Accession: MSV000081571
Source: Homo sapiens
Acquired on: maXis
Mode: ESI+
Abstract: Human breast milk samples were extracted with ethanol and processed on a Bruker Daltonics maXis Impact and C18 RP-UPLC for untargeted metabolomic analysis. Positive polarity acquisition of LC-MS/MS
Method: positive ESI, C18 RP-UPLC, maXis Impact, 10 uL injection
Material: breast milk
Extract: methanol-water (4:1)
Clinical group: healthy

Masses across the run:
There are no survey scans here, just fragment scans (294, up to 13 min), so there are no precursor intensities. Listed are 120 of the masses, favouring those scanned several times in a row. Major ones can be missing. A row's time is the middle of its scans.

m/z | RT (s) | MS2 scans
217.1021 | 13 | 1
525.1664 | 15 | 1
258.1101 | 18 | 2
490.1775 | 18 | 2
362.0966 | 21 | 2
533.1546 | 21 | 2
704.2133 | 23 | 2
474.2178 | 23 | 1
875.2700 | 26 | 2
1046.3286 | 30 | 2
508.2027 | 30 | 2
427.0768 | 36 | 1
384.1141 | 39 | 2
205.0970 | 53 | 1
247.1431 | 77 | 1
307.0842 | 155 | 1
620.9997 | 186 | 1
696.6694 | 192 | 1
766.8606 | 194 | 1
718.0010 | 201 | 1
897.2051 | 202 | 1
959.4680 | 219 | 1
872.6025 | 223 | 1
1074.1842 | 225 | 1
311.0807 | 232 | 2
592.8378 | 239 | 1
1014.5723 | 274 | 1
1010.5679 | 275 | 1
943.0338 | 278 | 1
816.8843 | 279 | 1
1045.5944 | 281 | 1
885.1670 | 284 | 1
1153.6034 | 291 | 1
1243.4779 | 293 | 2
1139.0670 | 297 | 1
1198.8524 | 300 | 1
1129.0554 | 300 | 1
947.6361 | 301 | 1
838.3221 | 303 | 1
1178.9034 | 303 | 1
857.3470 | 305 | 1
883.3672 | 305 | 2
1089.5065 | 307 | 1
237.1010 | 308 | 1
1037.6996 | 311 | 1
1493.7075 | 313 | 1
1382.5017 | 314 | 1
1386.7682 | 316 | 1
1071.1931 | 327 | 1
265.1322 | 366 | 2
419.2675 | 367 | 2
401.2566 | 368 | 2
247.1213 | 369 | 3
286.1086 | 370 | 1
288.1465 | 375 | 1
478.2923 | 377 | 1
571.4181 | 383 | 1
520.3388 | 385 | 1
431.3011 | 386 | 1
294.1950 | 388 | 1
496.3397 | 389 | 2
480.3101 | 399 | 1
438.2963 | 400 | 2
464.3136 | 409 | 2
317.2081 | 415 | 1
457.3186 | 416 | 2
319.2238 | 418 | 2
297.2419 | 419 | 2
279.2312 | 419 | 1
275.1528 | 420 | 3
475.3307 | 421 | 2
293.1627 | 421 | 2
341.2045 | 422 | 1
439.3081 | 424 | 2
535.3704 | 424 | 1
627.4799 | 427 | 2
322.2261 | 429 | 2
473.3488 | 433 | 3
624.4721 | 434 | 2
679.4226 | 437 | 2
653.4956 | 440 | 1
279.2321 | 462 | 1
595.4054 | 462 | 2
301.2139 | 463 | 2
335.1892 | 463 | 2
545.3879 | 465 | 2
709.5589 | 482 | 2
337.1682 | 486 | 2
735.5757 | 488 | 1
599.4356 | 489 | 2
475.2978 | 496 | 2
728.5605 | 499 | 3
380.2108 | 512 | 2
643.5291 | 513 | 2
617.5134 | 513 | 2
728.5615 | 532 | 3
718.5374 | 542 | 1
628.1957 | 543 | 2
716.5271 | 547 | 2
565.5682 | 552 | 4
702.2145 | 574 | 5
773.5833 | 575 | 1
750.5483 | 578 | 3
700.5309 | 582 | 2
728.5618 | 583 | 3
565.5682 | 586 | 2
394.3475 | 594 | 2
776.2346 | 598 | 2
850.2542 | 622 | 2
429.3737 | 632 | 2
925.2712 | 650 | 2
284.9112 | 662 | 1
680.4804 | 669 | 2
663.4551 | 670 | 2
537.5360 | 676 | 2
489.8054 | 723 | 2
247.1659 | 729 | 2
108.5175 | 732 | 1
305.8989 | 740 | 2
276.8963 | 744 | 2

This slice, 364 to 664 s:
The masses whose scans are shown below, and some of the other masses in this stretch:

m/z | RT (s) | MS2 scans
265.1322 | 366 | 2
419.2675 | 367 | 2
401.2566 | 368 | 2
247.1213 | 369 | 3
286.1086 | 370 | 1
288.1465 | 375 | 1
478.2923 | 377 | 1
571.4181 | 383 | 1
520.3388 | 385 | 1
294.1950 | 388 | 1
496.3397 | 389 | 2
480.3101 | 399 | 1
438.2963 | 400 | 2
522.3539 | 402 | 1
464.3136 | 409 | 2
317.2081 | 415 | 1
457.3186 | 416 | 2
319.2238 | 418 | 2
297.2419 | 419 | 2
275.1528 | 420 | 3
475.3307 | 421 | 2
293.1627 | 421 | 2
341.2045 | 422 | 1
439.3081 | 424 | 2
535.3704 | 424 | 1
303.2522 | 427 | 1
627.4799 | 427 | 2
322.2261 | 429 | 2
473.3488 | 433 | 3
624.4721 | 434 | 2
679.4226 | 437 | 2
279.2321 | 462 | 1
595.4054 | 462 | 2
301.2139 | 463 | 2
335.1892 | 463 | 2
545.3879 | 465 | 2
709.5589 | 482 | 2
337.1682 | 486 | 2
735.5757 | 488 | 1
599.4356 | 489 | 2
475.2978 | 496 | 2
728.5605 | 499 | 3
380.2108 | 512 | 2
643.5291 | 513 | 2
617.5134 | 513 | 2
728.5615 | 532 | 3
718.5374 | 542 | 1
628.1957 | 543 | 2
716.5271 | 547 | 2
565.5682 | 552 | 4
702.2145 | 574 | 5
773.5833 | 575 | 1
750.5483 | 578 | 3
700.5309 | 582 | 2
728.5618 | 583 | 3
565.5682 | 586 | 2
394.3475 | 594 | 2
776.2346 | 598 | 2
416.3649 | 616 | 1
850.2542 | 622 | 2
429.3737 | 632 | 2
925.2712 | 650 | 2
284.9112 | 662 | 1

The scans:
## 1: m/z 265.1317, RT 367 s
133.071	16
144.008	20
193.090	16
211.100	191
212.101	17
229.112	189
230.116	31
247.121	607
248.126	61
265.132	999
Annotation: Neutral losses: H2O to 247.121, 3 H2O to 211.100. Formula: undetermined. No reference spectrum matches.

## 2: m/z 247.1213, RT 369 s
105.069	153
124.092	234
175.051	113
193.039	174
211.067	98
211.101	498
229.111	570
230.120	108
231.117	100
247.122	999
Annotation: Neutral losses: H2O to 229.111, 2 H2O to 211.101. Formula: undetermined. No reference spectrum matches.

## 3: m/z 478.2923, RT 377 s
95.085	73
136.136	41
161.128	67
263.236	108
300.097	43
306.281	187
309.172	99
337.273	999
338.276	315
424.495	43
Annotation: Lipid: LPE 18:2 (C23H44NO7P, [M+H]+).
Peaks:
  337.273 C21H37O3+
  263.236 C18H31O+
  95.085 C7H11+

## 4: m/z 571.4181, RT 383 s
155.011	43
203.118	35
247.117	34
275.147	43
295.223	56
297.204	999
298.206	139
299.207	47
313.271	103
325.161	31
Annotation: The ion is C30H60NaO8+. Confidence 0.98.
Peaks:
  297.204 C15H30NaO4+
  295.223 C16H32NaO3+
  275.147 C11H24NaO6+

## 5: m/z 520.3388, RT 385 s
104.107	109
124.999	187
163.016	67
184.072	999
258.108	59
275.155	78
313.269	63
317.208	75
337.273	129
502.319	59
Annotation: Ion C26H51NO7P+, likely [M+H]+ of C26H50NO7P; structure open.

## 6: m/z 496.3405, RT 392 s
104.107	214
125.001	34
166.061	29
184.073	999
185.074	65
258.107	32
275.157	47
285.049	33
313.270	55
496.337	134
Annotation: Fragments are those of a lysophosphatidylcholine. Mass fits LPC 16:0, C24H50NO7P, as [M+H]+.
Peaks:
  496.337 C24H51NO7P+ precursor
  184.073 C5H15NO4P+
  104.107 C5H14NO+

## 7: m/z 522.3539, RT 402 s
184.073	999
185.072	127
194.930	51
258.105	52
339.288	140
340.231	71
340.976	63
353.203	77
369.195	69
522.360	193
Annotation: The ion is C26H53NO7P+. Confidence 0.99. Likely class: Glycerophospholipids.
Peaks:
  522.360 C26H53NO7P+ precursor
  339.288 C21H39O3+
  184.073 C5H15NO4P+

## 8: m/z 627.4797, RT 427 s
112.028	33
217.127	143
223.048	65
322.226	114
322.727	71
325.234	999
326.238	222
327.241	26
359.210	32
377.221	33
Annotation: The ion is C34H68NaO8+. Confidence 0.99. Likely class: Glycerolipids.
Peaks:
  325.234 C17H34NaO4+

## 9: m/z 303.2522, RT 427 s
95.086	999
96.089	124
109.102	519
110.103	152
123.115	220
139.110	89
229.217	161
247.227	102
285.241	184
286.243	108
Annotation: A weak lead: MG 14:0, C17H34O4, [M+H]+. This scan alone may not settle the call. Confidence 0.66.
Peaks:
  247.227 C14H31O3+ loss of C3H4O
  229.217 C14H29O2+ loss of C3H6O2
  109.102 C8H13+
  95.086 C7H11+

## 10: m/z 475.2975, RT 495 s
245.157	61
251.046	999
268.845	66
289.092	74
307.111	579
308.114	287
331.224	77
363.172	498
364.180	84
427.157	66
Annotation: Tentatively bis(2,4-ditert-butylphenyl) hydrogen phosphate, CC(C)(C)c1ccc(OP(=O)(O)Oc2ccc(C(C)(C)C)cc2C(C)(C)C)c(C(C)(C)C)c1 (C28H43O4P, [M+H]+). Confidence 0.54. Likely class: Organic phosphoric acids and derivatives. This scan alone may not settle the call.
Structure candidates for C28H43O4P [M+H]+, most likely first:
  bis(2,4-ditert-butylphenyl) hydrogen phosphate, CC(C)(C)c1ccc(OP(=O)(O)Oc2ccc(C(C)(C)C)cc2C(C)(C)C)c(C(C)(C)C)c1: 0.54
  not listed: 0.46
Peaks:
  363.172 C20H28O4P+
  251.046 C12H12O4P+

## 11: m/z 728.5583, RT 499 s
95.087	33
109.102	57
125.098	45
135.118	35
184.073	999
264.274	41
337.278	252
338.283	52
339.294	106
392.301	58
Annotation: The ion is C41H79NO7P+. Confidence 0.94. Likely class: Glycerophospholipids.
Peaks:
  337.278 C24H35N+•
  184.073 C5H15NO4P+
  109.102 C8H13+

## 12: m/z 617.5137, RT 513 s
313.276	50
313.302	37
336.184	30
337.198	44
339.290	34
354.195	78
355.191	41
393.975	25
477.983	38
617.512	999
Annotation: Ion formula probably C39H69O5+.

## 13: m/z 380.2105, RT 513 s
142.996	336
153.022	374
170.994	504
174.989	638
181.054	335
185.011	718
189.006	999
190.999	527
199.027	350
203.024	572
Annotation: Reads as metal adduct ion. Confidence 0.60.

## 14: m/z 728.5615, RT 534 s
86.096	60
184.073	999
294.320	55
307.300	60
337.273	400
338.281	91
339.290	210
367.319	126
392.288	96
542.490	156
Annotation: The ion is C41H79NO7P+. Confidence 0.94. Likely class: Glycerophospholipids.
Peaks:
  367.319 C23H43O3+
  339.290 C21H39O3+
  338.281 C17H41NO3P+
  337.273 C21H37O3+
  307.300 C21H39O+
  184.073 C5H15NO4P+
  86.096 C5H12N+

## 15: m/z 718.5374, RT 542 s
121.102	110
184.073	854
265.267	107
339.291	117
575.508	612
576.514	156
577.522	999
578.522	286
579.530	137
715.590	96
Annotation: The ion is C39H77NO8P+. Confidence 0.99. Likely class: Glycerophospholipids.
Peaks:
  577.522 C37H69O4+
  339.291 C24H37N+•
  184.073 C5H15NO4P+
  121.102 C9H13+

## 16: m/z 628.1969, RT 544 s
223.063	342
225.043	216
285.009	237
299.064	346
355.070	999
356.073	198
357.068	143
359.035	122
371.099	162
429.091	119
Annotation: Reads as siloxane background ion. Confidence 0.95.

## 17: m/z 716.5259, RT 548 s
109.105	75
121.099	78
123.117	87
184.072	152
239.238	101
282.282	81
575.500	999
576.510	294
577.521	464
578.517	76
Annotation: The ion is C39H75NO8P+. Confidence 0.95. Likely class: Glycerophospholipids. This scan alone may not settle the call.
Peaks:
  577.521 C37H69O4+
  576.510 C33H71NO4P+
  239.238 C16H31O+
  184.072 C5H15NO4P+
  123.117 C9H15+

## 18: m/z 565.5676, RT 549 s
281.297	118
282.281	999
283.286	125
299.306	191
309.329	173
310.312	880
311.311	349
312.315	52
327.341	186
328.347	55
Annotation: The ion is C36H73N2O2+. This scan alone may not settle the call.

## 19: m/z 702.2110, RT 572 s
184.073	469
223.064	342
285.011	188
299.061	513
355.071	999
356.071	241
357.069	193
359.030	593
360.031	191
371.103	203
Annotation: Reads as siloxane background ion. Confidence 0.95.

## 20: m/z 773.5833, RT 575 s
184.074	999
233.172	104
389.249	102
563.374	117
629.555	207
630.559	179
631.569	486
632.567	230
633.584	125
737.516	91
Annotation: Ion formula probably C42H82N2O8P+. This scan alone may not settle the call. Confidence 0.70.
Peaks:
  630.559 C37H77NO4P+
  389.249 C27H33O2+
  184.074 C5H15NO4P+

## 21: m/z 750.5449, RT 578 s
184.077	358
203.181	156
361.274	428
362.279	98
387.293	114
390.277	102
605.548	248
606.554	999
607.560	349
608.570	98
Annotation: Ion formula probably C41H78NNaO7P+. Another ion of the same compound would help confirm this. Confidence 0.69.
Peaks:
  387.293 C28H37N+•
  361.274 C23H37O3+

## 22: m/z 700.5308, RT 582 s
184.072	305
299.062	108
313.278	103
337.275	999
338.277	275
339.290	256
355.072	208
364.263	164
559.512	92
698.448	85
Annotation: The ion is C39H75NO7P+. Confidence 0.99. Likely class: Glycerophospholipids.
Peaks:
  339.290 C21H39O3+
  337.275 C21H37O3+
  313.278 C22H35N+•

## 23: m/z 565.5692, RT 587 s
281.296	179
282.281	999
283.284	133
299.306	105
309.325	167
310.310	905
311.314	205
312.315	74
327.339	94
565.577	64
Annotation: The ion is C36H73N2O2+. Confidence 0.93. Likely class: Fatty Acyls. This scan alone may not settle the call.
Peaks:
  310.310 C20H40NO+
  309.325 C20H41N2+
  299.306 C18H39N2O+
  281.296 C18H37N2+

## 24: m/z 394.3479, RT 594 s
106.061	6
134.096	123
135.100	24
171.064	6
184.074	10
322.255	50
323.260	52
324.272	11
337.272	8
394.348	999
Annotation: Ion C28H44N+, likely [M+H]+ of C28H43N; structure open. Confidence 0.76. Likely class: Benzene and substituted derivatives. This scan alone may not settle the call.
Peaks:
  394.348 C28H44N+ precursor
  323.260 C23H33N+•
  322.255 C23H32N+ loss of C5H12
  134.096 C9H12N+

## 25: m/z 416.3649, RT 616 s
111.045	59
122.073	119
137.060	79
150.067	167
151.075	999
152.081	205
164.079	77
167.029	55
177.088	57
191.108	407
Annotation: Tentative formulas, best first: C24H51NO2P+, score 0.12. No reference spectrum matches.

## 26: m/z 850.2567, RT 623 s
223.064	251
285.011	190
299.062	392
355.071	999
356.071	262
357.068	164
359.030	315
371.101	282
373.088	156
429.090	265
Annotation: Reads as siloxane background ion. Confidence 0.95.

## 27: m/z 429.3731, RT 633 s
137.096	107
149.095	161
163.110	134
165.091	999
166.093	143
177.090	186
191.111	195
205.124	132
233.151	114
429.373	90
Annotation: The ion is C29H49O2+. Confidence 0.99.
Peaks:
  429.373 C29H49O2+ precursor
  177.090 C11H13O2+
  165.091 C10H13O2+
  137.096 C9H13O+

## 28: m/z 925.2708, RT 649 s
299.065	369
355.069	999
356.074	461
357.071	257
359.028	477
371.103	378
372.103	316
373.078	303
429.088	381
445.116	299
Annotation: Reads as siloxane background ion. Confidence 0.95.

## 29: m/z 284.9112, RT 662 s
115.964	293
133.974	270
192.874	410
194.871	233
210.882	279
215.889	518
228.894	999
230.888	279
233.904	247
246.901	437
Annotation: Reads as inorganic or metal-containing ion. Confidence 0.65.

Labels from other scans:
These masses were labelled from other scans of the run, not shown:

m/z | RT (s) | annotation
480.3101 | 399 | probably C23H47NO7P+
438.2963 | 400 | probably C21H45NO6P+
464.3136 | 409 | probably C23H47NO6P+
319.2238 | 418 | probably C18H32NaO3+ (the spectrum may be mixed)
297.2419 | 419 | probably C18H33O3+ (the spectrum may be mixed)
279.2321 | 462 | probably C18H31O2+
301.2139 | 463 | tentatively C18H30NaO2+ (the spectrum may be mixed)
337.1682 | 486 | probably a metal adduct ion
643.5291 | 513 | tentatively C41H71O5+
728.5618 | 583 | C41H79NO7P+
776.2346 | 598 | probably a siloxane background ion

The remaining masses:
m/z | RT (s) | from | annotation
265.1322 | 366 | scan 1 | unknown
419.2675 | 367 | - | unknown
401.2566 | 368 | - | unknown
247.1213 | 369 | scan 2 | unknown
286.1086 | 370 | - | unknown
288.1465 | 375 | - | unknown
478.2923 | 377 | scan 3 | LPE 18:2, C23H44NO7P [M+H]+
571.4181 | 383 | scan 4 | C30H60NaO8+
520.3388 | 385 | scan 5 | probably C26H50NO7P [M+H]+
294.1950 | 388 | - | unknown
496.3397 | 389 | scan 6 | LPC 16:0, C24H50NO7P [M+H]+
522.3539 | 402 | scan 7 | C26H53NO7P+
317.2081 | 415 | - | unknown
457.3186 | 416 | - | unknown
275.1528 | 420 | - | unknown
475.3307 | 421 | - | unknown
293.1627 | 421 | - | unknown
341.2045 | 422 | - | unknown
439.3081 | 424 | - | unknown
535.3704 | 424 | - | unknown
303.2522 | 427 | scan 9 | tentatively MG 14:0, C17H34O4 [M+H]+
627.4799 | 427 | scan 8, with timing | probably [2M+Na]+ of the molecule that gives 303.2522 (tentatively MG 14:0)
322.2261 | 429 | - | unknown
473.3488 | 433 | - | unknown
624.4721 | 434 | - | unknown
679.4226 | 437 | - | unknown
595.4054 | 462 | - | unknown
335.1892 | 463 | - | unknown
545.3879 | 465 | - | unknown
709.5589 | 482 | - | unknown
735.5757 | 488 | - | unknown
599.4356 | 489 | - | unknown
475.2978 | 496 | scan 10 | tentatively bis(2,4-ditert-butylphenyl) hydrogen phosphate, C28H43O4P [M+H]+, usually a lab contaminant
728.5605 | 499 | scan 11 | C41H79NO7P+
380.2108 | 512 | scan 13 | probably a metal adduct ion
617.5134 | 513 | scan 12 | tentatively C39H69O5+
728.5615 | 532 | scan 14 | C41H79NO7P+
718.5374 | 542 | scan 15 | C39H77NO8P+
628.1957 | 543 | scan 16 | probably a siloxane background ion
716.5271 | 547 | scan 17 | probably C39H75NO8P+
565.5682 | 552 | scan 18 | probably C36H73N2O2+
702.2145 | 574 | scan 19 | probably a siloxane background ion
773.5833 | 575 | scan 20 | tentatively C42H82N2O8P+
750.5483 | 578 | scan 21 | tentatively C41H78NNaO7P+
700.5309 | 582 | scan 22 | C39H75NO7P+
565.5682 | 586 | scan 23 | probably C36H73N2O2+
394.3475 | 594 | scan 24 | probably C28H43N [M+H]+
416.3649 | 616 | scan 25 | unknown
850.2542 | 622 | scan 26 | probably a siloxane background ion
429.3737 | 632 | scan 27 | C29H49O2+
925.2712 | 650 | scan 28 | probably a siloxane background ion
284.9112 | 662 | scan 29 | probably an inorganic or metal-containing ion

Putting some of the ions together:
- At 427 s, 2 masses probably come from one molecule, tentatively MG 14:0 (C17H34O4): 303.2522 [M+H]+ and 627.4799 [2M+Na]+.